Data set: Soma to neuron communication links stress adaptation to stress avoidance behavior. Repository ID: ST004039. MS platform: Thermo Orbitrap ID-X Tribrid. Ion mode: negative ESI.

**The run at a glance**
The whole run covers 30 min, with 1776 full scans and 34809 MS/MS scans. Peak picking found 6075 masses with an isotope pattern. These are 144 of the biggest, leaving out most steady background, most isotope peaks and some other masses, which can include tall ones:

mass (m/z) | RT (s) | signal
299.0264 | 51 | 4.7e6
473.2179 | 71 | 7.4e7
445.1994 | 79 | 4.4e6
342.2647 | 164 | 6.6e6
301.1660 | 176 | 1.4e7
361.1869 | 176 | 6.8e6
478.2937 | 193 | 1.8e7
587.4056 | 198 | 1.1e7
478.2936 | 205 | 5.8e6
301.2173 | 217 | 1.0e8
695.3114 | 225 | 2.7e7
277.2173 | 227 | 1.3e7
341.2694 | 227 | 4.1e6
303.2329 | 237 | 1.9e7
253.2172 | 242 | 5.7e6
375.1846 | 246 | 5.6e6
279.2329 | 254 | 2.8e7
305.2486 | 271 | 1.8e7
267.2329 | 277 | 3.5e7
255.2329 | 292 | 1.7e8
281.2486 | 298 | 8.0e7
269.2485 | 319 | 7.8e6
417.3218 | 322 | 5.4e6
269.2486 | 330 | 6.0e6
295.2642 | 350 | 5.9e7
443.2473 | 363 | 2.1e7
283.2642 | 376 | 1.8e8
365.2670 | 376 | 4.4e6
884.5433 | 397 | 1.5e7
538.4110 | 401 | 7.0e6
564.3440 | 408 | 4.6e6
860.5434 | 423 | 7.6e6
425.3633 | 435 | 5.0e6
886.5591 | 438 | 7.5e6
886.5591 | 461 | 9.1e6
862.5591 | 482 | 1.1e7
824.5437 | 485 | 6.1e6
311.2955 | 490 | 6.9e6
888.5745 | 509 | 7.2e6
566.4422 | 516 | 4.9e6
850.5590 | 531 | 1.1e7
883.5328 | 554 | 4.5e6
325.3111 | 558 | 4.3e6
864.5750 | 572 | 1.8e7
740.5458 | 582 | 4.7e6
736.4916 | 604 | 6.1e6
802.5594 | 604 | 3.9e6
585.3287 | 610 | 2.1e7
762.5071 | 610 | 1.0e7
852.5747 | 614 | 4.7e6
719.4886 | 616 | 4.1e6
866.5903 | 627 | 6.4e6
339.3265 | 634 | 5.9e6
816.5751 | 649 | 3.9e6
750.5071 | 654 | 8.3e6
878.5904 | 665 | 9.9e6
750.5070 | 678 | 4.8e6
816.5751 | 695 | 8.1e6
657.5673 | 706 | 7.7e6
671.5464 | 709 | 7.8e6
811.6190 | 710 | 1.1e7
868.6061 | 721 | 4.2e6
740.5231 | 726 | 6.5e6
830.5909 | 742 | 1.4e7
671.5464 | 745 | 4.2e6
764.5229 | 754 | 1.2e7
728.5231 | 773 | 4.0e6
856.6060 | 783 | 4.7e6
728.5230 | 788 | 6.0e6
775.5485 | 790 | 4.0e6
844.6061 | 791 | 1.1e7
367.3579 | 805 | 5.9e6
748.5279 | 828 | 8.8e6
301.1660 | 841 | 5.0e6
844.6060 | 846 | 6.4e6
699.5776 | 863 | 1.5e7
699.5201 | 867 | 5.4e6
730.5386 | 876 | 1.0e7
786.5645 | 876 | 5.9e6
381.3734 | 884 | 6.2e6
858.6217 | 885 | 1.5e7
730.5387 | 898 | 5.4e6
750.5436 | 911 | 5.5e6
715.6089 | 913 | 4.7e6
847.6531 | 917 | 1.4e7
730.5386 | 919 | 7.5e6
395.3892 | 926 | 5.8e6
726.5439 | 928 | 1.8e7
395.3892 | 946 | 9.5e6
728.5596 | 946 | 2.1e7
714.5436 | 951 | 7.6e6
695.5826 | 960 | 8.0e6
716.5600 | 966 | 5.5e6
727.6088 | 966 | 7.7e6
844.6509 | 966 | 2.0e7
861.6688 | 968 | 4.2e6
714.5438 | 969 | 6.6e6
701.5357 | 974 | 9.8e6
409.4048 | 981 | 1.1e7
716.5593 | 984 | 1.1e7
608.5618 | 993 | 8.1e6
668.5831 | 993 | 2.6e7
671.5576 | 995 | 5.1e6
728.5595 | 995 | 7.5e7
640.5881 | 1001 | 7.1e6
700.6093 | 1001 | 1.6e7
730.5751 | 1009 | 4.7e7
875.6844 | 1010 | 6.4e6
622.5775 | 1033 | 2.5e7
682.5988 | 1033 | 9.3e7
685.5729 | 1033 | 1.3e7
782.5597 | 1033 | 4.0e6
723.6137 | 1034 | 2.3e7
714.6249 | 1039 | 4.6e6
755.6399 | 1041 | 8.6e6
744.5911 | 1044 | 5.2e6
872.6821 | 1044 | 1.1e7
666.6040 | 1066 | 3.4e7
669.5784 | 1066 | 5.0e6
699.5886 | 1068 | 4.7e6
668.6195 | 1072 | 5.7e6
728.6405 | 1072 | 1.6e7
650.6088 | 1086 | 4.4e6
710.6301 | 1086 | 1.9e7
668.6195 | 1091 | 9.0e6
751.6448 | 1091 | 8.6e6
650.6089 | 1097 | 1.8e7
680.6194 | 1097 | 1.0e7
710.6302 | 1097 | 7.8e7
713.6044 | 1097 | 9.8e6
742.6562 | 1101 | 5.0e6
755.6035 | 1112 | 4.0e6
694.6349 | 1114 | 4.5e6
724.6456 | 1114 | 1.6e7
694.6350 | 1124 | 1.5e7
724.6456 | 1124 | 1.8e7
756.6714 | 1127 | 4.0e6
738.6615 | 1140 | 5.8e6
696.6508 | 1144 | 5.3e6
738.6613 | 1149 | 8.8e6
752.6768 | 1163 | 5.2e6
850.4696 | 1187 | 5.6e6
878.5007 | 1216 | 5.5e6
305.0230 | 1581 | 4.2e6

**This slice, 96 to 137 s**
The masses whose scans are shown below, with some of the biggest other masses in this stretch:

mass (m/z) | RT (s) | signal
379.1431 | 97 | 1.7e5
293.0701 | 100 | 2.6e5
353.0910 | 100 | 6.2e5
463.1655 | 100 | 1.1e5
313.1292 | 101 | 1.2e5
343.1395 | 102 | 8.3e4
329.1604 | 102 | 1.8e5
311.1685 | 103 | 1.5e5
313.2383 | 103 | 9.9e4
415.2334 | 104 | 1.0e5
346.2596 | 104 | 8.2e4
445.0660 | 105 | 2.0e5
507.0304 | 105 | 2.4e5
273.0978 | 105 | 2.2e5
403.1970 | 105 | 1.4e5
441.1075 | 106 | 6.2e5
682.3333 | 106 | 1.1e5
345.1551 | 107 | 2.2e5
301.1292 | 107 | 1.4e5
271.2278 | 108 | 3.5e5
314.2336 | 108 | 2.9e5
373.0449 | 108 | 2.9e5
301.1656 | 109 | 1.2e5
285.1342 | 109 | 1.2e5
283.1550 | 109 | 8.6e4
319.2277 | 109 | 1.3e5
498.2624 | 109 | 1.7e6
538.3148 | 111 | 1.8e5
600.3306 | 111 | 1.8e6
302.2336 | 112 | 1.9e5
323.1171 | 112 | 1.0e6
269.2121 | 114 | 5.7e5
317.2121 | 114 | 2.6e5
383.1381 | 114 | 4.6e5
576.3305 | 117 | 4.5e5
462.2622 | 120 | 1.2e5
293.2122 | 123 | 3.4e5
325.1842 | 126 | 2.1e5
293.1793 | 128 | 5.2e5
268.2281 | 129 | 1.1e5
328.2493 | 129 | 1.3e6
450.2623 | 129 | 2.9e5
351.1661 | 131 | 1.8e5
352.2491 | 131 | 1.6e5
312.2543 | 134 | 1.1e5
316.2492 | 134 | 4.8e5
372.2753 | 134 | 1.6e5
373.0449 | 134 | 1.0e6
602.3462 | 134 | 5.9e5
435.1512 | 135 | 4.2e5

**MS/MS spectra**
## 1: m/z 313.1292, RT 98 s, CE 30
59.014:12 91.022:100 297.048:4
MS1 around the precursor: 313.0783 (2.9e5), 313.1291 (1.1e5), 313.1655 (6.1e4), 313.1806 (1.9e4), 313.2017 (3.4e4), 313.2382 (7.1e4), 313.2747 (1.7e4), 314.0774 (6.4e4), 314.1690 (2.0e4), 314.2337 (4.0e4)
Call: Ion formula probably C15H21O7-. This scan alone may not settle the call. Much of the strong signal is not assigned to this ion. The spectrum may be mixed.

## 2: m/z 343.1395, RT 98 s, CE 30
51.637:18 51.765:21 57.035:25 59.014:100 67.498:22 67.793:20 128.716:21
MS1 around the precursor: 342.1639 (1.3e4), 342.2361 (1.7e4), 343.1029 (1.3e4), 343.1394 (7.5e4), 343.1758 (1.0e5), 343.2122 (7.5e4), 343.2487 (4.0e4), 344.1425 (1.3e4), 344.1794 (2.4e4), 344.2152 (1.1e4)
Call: Ion formula probably C16H23O8-. This scan alone may not settle the call. The spectrum may be mixed.

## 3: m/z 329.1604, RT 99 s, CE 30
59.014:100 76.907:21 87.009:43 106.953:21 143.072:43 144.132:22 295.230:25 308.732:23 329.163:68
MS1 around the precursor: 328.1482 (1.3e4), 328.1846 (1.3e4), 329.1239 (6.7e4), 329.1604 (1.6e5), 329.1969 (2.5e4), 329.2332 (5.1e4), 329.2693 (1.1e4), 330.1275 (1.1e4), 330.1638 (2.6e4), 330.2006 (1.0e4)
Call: Not annotated. The spectrum may be mixed.

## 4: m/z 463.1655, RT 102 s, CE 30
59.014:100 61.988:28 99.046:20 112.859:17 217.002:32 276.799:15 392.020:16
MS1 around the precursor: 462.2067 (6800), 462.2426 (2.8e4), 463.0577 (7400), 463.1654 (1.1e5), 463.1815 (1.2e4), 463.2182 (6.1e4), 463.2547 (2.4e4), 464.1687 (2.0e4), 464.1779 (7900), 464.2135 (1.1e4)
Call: Tentative formulas, best first: C21H27N4O6S- 0.31.

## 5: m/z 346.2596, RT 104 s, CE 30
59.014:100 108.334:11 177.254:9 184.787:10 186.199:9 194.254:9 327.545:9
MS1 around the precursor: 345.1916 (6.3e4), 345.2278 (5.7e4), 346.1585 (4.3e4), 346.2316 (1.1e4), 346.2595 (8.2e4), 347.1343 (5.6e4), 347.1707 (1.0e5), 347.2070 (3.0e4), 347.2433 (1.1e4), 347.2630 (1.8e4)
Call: The ion is C18H36NO5-.

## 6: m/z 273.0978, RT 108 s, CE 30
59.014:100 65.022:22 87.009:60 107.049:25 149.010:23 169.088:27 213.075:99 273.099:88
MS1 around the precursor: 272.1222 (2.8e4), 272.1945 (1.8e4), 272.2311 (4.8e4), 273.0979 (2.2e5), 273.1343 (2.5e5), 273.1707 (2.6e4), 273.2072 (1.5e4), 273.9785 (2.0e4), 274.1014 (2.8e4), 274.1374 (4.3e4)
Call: The ion is C12H17O7-.

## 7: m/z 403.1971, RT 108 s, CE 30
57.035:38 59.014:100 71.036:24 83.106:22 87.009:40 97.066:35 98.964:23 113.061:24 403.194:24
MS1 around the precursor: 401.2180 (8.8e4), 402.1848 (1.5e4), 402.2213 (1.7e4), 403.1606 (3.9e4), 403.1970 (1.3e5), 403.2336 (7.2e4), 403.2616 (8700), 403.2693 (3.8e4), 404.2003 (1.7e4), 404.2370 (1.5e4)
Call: The ion is C19H31O9-.

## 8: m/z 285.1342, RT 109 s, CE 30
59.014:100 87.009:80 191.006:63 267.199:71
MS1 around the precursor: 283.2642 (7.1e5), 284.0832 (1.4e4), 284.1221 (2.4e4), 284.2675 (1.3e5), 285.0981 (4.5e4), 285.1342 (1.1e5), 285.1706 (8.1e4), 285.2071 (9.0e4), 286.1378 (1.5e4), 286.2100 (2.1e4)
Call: Assigned product ions: 87.009 C3H3O3-, 59.014 C2H3O2-. The ion is C14H21O6-.

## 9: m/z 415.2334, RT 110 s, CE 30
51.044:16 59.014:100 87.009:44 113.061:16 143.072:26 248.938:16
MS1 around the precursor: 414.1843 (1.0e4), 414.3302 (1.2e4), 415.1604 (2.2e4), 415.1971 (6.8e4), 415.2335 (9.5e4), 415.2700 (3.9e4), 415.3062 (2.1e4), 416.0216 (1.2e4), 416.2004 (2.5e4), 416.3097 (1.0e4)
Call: Fragment formulas: 143.072 C7H11O3-, 87.009 C3H3O3-, 59.014 C2H3O2-. The ion is C21H35O8-.

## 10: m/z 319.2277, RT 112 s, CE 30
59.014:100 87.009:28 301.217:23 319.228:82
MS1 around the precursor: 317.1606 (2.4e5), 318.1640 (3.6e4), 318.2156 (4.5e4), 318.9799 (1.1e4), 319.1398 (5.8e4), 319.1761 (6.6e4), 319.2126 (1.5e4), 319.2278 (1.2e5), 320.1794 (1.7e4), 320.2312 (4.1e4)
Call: Assigned product ions: 301.217 C20H29O2-, 87.009 C3H3O3-, 59.014 C2H3O2-. C20H31O3-; most likely C20H32O3 as [M-H]-. No structure assigned.

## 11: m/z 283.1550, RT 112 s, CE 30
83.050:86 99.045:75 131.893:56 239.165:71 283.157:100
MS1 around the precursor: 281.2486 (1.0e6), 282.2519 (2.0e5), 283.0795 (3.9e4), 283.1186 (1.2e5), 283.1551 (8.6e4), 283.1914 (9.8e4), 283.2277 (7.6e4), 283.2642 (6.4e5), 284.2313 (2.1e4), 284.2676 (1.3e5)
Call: The ion is C15H23O5-.

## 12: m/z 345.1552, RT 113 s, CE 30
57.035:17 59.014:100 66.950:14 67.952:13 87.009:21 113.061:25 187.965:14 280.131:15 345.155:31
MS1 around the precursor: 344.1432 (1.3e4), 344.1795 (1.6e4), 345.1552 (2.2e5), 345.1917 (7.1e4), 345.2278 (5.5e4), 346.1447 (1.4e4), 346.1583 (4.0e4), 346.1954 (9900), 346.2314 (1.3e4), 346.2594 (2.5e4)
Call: The ion is C16H25O8-.

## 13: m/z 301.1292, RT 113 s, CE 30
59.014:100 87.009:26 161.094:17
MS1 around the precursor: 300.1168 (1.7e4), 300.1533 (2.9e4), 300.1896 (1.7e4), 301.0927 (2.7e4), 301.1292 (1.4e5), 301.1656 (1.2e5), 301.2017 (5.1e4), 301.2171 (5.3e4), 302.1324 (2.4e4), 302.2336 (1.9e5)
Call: Ion formula probably C14H21O7-. The spectrum may be mixed.

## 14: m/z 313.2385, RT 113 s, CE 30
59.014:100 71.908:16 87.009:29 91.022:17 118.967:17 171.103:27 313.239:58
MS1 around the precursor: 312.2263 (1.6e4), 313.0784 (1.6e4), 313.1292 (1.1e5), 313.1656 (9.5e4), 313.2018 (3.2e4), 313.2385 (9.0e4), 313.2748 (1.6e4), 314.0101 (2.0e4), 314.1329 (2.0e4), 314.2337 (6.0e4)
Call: Ion formula probably C18H33O4-. The spectrum may be mixed.

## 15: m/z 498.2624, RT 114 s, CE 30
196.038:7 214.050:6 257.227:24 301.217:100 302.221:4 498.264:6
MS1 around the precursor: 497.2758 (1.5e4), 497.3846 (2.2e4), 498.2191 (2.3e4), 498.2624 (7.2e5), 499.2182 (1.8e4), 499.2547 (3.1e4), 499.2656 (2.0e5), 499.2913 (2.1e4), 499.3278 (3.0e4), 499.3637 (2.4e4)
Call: Fragment formulas: 301.217 C20H29O2-, 257.227 C19H29-, 196.038 C5H11NO5P-. Lipid: LPE 20:5 (C25H42NO7P, [M-H]-). The chain is known only by its carbons and double bonds.

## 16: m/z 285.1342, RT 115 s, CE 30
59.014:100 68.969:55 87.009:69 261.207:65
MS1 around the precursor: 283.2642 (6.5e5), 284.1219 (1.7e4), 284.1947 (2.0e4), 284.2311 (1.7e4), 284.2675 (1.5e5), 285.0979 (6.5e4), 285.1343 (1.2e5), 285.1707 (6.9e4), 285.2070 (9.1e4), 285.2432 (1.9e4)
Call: Fragments: 87.009 C3H3O3-, 59.014 C2H3O2-. The ion is C14H21O6-.

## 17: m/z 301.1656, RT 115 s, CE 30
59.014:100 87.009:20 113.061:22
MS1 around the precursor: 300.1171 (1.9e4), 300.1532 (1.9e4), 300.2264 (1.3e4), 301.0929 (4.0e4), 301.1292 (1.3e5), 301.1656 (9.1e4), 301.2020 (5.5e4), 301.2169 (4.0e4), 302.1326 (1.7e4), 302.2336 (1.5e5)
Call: The ion is C15H25O6-.

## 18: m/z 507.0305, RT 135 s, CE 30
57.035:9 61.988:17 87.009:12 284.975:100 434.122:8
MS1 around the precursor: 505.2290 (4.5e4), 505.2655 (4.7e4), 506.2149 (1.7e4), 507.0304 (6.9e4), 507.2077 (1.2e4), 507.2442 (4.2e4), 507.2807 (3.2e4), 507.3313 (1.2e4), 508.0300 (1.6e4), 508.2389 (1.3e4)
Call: Unknown. The spectrum may be mixed.

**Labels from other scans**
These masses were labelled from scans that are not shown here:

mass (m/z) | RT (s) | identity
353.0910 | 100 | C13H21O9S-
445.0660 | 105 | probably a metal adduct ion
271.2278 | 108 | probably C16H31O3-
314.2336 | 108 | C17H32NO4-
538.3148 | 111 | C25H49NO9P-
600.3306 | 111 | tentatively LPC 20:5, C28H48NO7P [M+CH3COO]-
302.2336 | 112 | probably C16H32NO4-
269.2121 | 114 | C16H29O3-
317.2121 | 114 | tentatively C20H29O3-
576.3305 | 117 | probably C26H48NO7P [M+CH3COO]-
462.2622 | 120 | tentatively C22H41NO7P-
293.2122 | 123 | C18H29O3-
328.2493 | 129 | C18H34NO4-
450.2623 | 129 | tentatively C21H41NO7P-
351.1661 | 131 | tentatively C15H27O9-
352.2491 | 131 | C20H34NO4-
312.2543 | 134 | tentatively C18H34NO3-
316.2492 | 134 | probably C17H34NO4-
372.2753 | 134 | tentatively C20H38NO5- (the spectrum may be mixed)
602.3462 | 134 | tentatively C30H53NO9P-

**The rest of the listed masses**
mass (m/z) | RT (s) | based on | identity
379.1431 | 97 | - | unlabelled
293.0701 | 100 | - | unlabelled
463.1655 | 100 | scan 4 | unlabelled
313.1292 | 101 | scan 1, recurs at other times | tentatively C15H21O7- (the spectrum may be mixed) (perhaps background, or a peak's tail)
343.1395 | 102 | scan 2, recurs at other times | tentatively C16H23O8- (the spectrum may be mixed) (perhaps background, or a peak's tail)
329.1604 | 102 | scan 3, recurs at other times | unlabelled (perhaps background, or a peak's tail)
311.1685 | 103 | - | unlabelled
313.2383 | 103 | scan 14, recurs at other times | tentatively C18H33O4- (the spectrum may be mixed) (perhaps background, or a peak's tail)
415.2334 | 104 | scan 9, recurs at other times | C21H35O8- (perhaps background, or a peak's tail)
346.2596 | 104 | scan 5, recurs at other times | C18H36NO5- (perhaps background, or a peak's tail)
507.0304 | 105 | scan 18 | unlabelled
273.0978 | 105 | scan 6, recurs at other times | C12H17O7- (perhaps background, or a peak's tail)
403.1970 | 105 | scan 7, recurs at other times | C19H31O9- (perhaps background, or a peak's tail)
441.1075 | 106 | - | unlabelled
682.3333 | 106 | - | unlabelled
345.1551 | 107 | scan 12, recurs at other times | C16H25O8- (perhaps background, or a peak's tail)
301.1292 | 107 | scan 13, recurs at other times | tentatively C14H21O7- (the spectrum may be mixed) (perhaps background, or a peak's tail)
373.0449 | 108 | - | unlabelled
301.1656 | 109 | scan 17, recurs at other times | C15H25O6- (perhaps background, or a peak's tail)
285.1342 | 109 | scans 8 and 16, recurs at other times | C14H21O6- (perhaps background, or a peak's tail)
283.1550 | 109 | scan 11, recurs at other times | C15H23O5- (perhaps background, or a peak's tail)
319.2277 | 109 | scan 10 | probably C20H32O3 [M-H]-
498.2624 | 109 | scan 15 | LPE 20:5, C25H42NO7P [M-H]-
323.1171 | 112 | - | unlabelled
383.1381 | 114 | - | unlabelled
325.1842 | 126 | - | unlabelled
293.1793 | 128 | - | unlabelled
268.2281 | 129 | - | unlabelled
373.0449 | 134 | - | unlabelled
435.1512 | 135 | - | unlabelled